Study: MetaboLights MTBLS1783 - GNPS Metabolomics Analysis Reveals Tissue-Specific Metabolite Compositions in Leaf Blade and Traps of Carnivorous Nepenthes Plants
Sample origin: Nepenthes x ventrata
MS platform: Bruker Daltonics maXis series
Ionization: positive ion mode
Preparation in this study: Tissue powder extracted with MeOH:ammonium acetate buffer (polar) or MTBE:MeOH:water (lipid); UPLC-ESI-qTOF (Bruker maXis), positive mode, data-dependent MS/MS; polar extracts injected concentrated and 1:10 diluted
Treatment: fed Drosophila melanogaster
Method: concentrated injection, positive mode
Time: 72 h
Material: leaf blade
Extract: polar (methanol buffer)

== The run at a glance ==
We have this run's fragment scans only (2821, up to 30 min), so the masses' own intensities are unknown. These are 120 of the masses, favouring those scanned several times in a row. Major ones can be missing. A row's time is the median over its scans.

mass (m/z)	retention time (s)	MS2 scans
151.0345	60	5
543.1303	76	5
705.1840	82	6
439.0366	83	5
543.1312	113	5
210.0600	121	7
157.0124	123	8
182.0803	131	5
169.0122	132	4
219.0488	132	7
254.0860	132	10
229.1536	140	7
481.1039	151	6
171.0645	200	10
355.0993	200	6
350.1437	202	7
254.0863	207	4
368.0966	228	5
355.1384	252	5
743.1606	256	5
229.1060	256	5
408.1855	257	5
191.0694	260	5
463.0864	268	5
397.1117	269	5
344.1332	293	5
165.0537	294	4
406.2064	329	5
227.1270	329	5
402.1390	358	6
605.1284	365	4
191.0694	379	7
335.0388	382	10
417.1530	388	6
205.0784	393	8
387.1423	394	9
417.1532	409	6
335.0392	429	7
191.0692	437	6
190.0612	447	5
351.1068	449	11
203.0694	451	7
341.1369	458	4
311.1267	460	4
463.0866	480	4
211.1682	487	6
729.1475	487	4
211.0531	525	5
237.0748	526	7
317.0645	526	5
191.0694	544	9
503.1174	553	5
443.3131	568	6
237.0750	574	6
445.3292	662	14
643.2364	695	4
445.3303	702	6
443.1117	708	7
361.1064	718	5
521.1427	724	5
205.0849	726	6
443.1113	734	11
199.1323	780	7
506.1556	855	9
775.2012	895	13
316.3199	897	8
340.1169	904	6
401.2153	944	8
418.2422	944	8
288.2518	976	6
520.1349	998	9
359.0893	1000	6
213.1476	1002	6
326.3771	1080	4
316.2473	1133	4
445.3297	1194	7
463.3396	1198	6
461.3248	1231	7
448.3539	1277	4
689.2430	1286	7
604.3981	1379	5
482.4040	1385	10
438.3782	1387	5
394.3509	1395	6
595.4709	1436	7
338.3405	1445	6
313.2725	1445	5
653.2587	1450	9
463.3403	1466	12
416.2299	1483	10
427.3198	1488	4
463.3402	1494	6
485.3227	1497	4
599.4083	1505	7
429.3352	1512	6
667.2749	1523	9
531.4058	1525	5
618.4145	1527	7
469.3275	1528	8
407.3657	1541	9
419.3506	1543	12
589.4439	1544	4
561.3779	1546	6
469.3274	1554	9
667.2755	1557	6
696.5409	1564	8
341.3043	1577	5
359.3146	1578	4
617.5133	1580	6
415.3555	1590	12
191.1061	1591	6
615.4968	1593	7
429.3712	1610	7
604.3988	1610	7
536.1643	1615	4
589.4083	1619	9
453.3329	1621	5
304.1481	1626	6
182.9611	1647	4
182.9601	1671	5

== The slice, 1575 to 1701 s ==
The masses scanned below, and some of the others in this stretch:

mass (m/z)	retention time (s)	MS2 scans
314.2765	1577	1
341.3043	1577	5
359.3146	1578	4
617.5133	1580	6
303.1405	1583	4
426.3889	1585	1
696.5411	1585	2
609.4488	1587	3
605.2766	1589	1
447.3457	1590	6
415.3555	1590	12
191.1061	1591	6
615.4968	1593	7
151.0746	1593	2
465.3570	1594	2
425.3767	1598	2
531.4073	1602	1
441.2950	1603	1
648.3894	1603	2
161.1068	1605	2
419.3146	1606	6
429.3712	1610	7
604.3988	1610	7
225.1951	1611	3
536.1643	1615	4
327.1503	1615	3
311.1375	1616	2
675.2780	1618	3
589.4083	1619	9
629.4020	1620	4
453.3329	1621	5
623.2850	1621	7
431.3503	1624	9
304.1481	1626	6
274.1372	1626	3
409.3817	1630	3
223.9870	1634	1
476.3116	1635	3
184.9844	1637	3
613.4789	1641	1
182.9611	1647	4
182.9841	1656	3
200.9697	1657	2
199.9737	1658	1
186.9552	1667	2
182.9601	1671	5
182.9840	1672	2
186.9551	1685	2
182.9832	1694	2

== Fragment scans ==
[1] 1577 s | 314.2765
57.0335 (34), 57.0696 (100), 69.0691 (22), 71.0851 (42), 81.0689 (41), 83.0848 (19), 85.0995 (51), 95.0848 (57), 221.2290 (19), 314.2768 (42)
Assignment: Best ion formula, uncertain: C19H37O3+. What was isolated is the M+1 isotope of that ion.

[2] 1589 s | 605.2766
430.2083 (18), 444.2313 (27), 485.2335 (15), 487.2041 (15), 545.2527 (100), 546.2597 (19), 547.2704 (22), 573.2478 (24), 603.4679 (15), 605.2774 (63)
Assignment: No formula scored well. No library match.

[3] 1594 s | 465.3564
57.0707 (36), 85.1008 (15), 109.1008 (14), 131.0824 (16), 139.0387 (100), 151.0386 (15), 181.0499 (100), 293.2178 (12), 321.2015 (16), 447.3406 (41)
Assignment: Best ion formula, uncertain: C28H49O5+.
Annotated peaks:
85.1008: C6H13+
109.1008: C8H13+
139.0387: C7H7O3+
151.0386: C8H7O3+
181.0499: C9H9O4+

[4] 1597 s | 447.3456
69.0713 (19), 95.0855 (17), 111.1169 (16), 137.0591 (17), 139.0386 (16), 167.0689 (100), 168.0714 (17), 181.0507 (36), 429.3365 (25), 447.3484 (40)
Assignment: The ion is C28H47O4+.
Annotated peaks:
95.0855: C7H11+
111.1169: C8H15+
137.0591: C8H9O2+
139.0386: C7H7O3+
167.0689: C9H11O3+
429.3365: C28H45O3+ loss of H2O
447.3484: C28H47O4+ (precursor)

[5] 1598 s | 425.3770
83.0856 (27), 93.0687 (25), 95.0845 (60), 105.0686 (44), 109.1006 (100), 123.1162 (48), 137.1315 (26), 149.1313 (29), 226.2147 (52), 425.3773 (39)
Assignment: The ion is C30H49O+. Class: Prenol lipids.
Possible structures (probability):
Lupenone, C=C(C)C1CCC2(C)CCC3(C)C(CCC4C5(C)CCC(=O)C(C)(C)C5CCC43C)C12 as [M+H]+ 0.13
Betulin, C=C(C)C1CCC2(CO)CCC3(C)C(CCC4C5(C)CCC(O)C(C)(C)C5CCC43C)C12 as [M+H-H2O]+ 0.03
taraxerone, CC1(C)CCC2(C)CC=C3C(C)(CCC4C3(C)CCC3C(C)(C)C(=O)CCC34C)C2C1 as [M+H]+ 0.03
other 0.81
Annotated peaks:
83.0856: C6H11+
93.0687: C7H9+
95.0845: C7H11+
105.0686: C8H9+
109.1006: C8H13+
123.1162: C9H15+
137.1315: C10H17+
149.1313: C11H17+
425.3773: C30H49O+ (precursor)

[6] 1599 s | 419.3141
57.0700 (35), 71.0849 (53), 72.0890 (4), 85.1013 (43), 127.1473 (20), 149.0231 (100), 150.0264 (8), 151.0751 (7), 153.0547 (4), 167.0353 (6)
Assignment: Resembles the [M+H]+ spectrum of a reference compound (CC(CC(=O)OCC=CCO)C1CCC2C3CCC4CC(O)CCC4(C)C3CCC12C, m/z 433.3312); the precursor differs by -CH2. Formula C26H42O4, [M+H]+. The link is tentative.
Annotated peaks:
57.0700: C4H9+
71.0849: C5H11+
85.1013: C6H13+
127.1473: C9H19+
149.0231: C8H5O3+

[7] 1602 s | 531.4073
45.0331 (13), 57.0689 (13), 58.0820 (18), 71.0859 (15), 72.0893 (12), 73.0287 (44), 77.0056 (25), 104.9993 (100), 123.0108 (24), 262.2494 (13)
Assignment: Ion C30H59O5S+, likely [M+H]+ of C30H58O5S; structure open. A better scan would help confirm this.
Possible structures for C30H58O5S [M+H]+ (probability):
Didodecyl 3,3'-sulphinylbispropionate, CCCCCCCCCCCCOC(=O)CC[S+]([O-])CCC(=O)OCCCCCCCCCCCC 0.24
CCCCCCCCCCCCOC(=O)CCSCCC(=O)OCCCCCCC(O)CCCCC 0.07
CCCCCCCCCCCCOC(=O)CCSCCC(=O)OCCCCCCCCCCCCO (in silico) 0.05
CCCCCCCCCCCCOC(=O)CCSCC(O)C(=O)OCCCCCCCCCCCC 0.04
other 0.60
Annotated peaks:
45.0331: C2H5O+
57.0689: C4H9+
71.0859: C5H11+
73.0287: C3H5O2+
77.0056: C2H5OS+
104.9993: C3H5O2S+
123.0108: C3H7O3S+

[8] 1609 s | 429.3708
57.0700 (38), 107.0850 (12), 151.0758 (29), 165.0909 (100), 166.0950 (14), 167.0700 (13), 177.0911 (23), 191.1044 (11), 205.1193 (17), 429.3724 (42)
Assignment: The ion is C29H49O2+.
Annotated peaks:
57.0700: C4H9+
107.0850: C8H11+
151.0758: C9H11O2+
165.0909: C10H13O2+
177.0911: C11H13O2+
429.3724: C29H49O2+ (precursor)

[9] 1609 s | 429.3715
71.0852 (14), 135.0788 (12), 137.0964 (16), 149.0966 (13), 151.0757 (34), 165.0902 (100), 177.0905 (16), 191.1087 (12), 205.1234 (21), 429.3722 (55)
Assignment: The ion is C29H49O2+.
Annotated peaks:
71.0852: C5H11+
137.0964: C9H13O+
149.0966: C10H13O+
151.0757: C9H11O2+
165.0902: C10H13O2+
177.0905: C11H13O2+
429.3722: C29H49O2+ (precursor)

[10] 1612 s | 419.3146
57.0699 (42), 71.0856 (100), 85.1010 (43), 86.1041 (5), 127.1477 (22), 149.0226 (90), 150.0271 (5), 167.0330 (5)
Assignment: Level 3: related to the [M+H]+ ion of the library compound, CC(CC(=O)OCC=CCO)C1CCC2C3CCC4CC(O)CCC4(C)C3CCC12C, with -CH2 (-14.0157 Da). So [M+H]+ of C26H42O4. The scaffold is a hypothesis.
Annotated peaks:
57.0699: C4H9+
71.0856: C5H11+
85.1010: C6H13+
127.1477: C9H19+
149.0226: C8H5O3+
167.0330: C8H7O4+

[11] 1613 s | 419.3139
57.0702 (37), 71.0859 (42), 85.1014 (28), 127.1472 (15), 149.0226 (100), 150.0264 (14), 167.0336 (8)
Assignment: C26H43O4+ fits the precursor's mass; [M+H]+ of C26H42O4. Structure not assigned.
Annotated peaks:
57.0702: C4H9+
71.0859: C5H11+
85.1014: C6H13+
127.1472: C9H19+
149.0226: C8H5O3+
167.0336: C8H7O4+

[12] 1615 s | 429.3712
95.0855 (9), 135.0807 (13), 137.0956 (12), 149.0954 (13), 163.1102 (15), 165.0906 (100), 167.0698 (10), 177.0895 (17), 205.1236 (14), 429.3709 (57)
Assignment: The ion is C29H49O2+.
Possible structures for C29H48O2 [M+H]+ (probability):
Cc1c(C)c2c(c(C)c1O)CCC(C)(C=CCC(C)CCCC(C)CCCC(C)C)O2 0.26
other 0.74
Annotated peaks:
95.0855: C7H11+
135.0807: C9H11O+
137.0956: C9H13O+
149.0954: C10H13O+
163.1102: C11H15O+
165.0906: C10H13O2+
177.0895: C11H13O2+
429.3709: C29H49O2+ (precursor)

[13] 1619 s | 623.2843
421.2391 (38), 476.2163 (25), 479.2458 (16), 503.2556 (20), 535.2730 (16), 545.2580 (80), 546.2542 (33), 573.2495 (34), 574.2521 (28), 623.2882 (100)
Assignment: C34H36FN8O3+ fits the precursor's mass; [M+H]+ of C34H35FN8O3. Structure not assigned.
Annotated peaks:
476.2163: C28H26N7O+
535.2730: C31H32FN8+ loss of C3H4O3
545.2580: C32H30FN8+ loss of C2H6O3
546.2542: C33H31FN6O+•
573.2495: C33H30FN8O+
574.2521: C33H32N7O3+ loss of CH4FN

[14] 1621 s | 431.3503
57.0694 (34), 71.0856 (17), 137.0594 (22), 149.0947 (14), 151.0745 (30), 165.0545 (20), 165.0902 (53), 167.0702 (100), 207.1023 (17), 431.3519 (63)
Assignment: Best ion formula, uncertain: C28H47O3+.
Annotated peaks:
57.0694: C4H9+
71.0856: C5H11+
137.0594: C8H9O2+
149.0947: C10H13O+
151.0745: C9H11O2+
165.0545: C9H9O3+
165.0902: C10H13O2+
167.0702: C9H11O3+
431.3519: C28H47O3+ (precursor)

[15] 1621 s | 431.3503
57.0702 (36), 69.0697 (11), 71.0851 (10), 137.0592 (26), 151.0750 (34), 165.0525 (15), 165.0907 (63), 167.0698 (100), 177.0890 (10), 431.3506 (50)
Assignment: Best ion formula, uncertain: C28H47O3+.
Annotated peaks:
57.0702: C4H9+
69.0697: C5H9+
71.0851: C5H11+
137.0592: C8H9O2+
151.0750: C9H11O2+
165.0907: C10H13O2+
167.0698: C9H11O3+
431.3506: C28H47O3+ (precursor)

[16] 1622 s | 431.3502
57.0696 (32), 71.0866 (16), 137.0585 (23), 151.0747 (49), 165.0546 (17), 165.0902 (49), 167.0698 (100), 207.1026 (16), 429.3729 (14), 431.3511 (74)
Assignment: Best ion formula, uncertain: C28H47O3+.
Annotated peaks:
57.0696: C4H9+
137.0585: C8H9O2+
151.0747: C9H11O2+
165.0546: C9H9O3+
165.0902: C10H13O2+
167.0698: C9H11O3+
431.3511: C28H47O3+ (precursor)

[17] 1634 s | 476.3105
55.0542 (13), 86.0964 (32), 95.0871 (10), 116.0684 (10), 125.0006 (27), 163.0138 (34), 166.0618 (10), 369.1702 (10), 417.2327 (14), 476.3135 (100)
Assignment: Fragments with one fitting formula: 86.0964 C5H12N+, 55.0542 C4H7+. No formula scored well. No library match.

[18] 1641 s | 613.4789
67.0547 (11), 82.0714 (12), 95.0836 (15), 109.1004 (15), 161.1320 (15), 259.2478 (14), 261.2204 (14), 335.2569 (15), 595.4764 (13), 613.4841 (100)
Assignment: Best ion formula, uncertain: C39H65O5+.

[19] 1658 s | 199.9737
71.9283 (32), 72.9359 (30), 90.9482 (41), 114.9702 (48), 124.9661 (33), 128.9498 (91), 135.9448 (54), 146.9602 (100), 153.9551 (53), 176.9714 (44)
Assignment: Reads as inorganic or metal-containing ion.

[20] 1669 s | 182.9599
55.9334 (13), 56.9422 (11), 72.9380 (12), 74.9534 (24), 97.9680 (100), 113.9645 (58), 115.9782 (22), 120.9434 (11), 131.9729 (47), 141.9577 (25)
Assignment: Reads as inorganic or metal-containing ion.

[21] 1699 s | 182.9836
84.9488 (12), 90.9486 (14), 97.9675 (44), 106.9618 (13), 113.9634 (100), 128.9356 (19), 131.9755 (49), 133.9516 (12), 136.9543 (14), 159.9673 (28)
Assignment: Reads as inorganic or metal-containing ion.

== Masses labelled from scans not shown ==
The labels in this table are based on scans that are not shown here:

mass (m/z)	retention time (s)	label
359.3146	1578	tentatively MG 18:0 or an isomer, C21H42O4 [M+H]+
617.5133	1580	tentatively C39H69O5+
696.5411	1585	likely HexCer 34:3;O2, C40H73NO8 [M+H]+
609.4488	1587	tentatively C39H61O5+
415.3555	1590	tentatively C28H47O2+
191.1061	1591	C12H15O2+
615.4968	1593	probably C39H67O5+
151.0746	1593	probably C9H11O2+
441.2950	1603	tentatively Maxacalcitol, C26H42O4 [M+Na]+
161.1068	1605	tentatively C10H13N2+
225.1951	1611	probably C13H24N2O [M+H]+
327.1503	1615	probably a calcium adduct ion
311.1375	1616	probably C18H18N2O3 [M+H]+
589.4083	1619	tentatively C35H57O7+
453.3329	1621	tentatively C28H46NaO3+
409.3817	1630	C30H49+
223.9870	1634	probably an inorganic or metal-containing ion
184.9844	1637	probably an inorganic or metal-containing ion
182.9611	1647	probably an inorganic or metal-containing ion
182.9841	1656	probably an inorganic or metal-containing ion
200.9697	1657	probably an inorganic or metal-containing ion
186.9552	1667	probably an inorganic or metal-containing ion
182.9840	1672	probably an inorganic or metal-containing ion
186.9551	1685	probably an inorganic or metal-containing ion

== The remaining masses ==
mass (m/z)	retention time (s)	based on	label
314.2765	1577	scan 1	perhaps an isotope peak of C19H37O3+
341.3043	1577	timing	probably [M+H-H2O]+ of the molecule that gives 359.3146 (tentatively MG 18:0 or an isomer)
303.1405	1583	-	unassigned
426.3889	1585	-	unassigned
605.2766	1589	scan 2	unassigned
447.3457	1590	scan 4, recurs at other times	C28H47O4+ (perhaps background, or a peak's tail)
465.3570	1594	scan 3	tentatively C28H49O5+
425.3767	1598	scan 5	C30H49O+
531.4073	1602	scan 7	probably C30H58O5S [M+H]+
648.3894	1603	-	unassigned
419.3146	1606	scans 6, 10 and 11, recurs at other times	probably C26H42O4 [M+H]+ (perhaps background, or a peak's tail)
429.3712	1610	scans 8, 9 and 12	C29H49O2+
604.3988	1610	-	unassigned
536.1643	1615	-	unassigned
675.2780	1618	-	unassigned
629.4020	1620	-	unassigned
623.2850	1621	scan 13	probably C34H35FN8O3 [M+H]+
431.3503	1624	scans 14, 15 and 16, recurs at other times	tentatively C28H47O3+ (perhaps background, or a peak's tail)
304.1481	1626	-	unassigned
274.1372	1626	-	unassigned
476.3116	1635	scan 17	unassigned
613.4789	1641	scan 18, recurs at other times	tentatively C39H65O5+ (perhaps background, or a peak's tail)
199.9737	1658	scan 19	probably an inorganic or metal-containing ion
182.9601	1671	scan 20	probably an inorganic or metal-containing ion
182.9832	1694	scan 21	probably an inorganic or metal-containing ion

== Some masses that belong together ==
- At 1578 s, 2 masses probably come from one molecule, tentatively MG 18:0 or an isomer (C21H42O4): 359.3146 [M+H]+ and 341.3043 [M+H-H2O]+.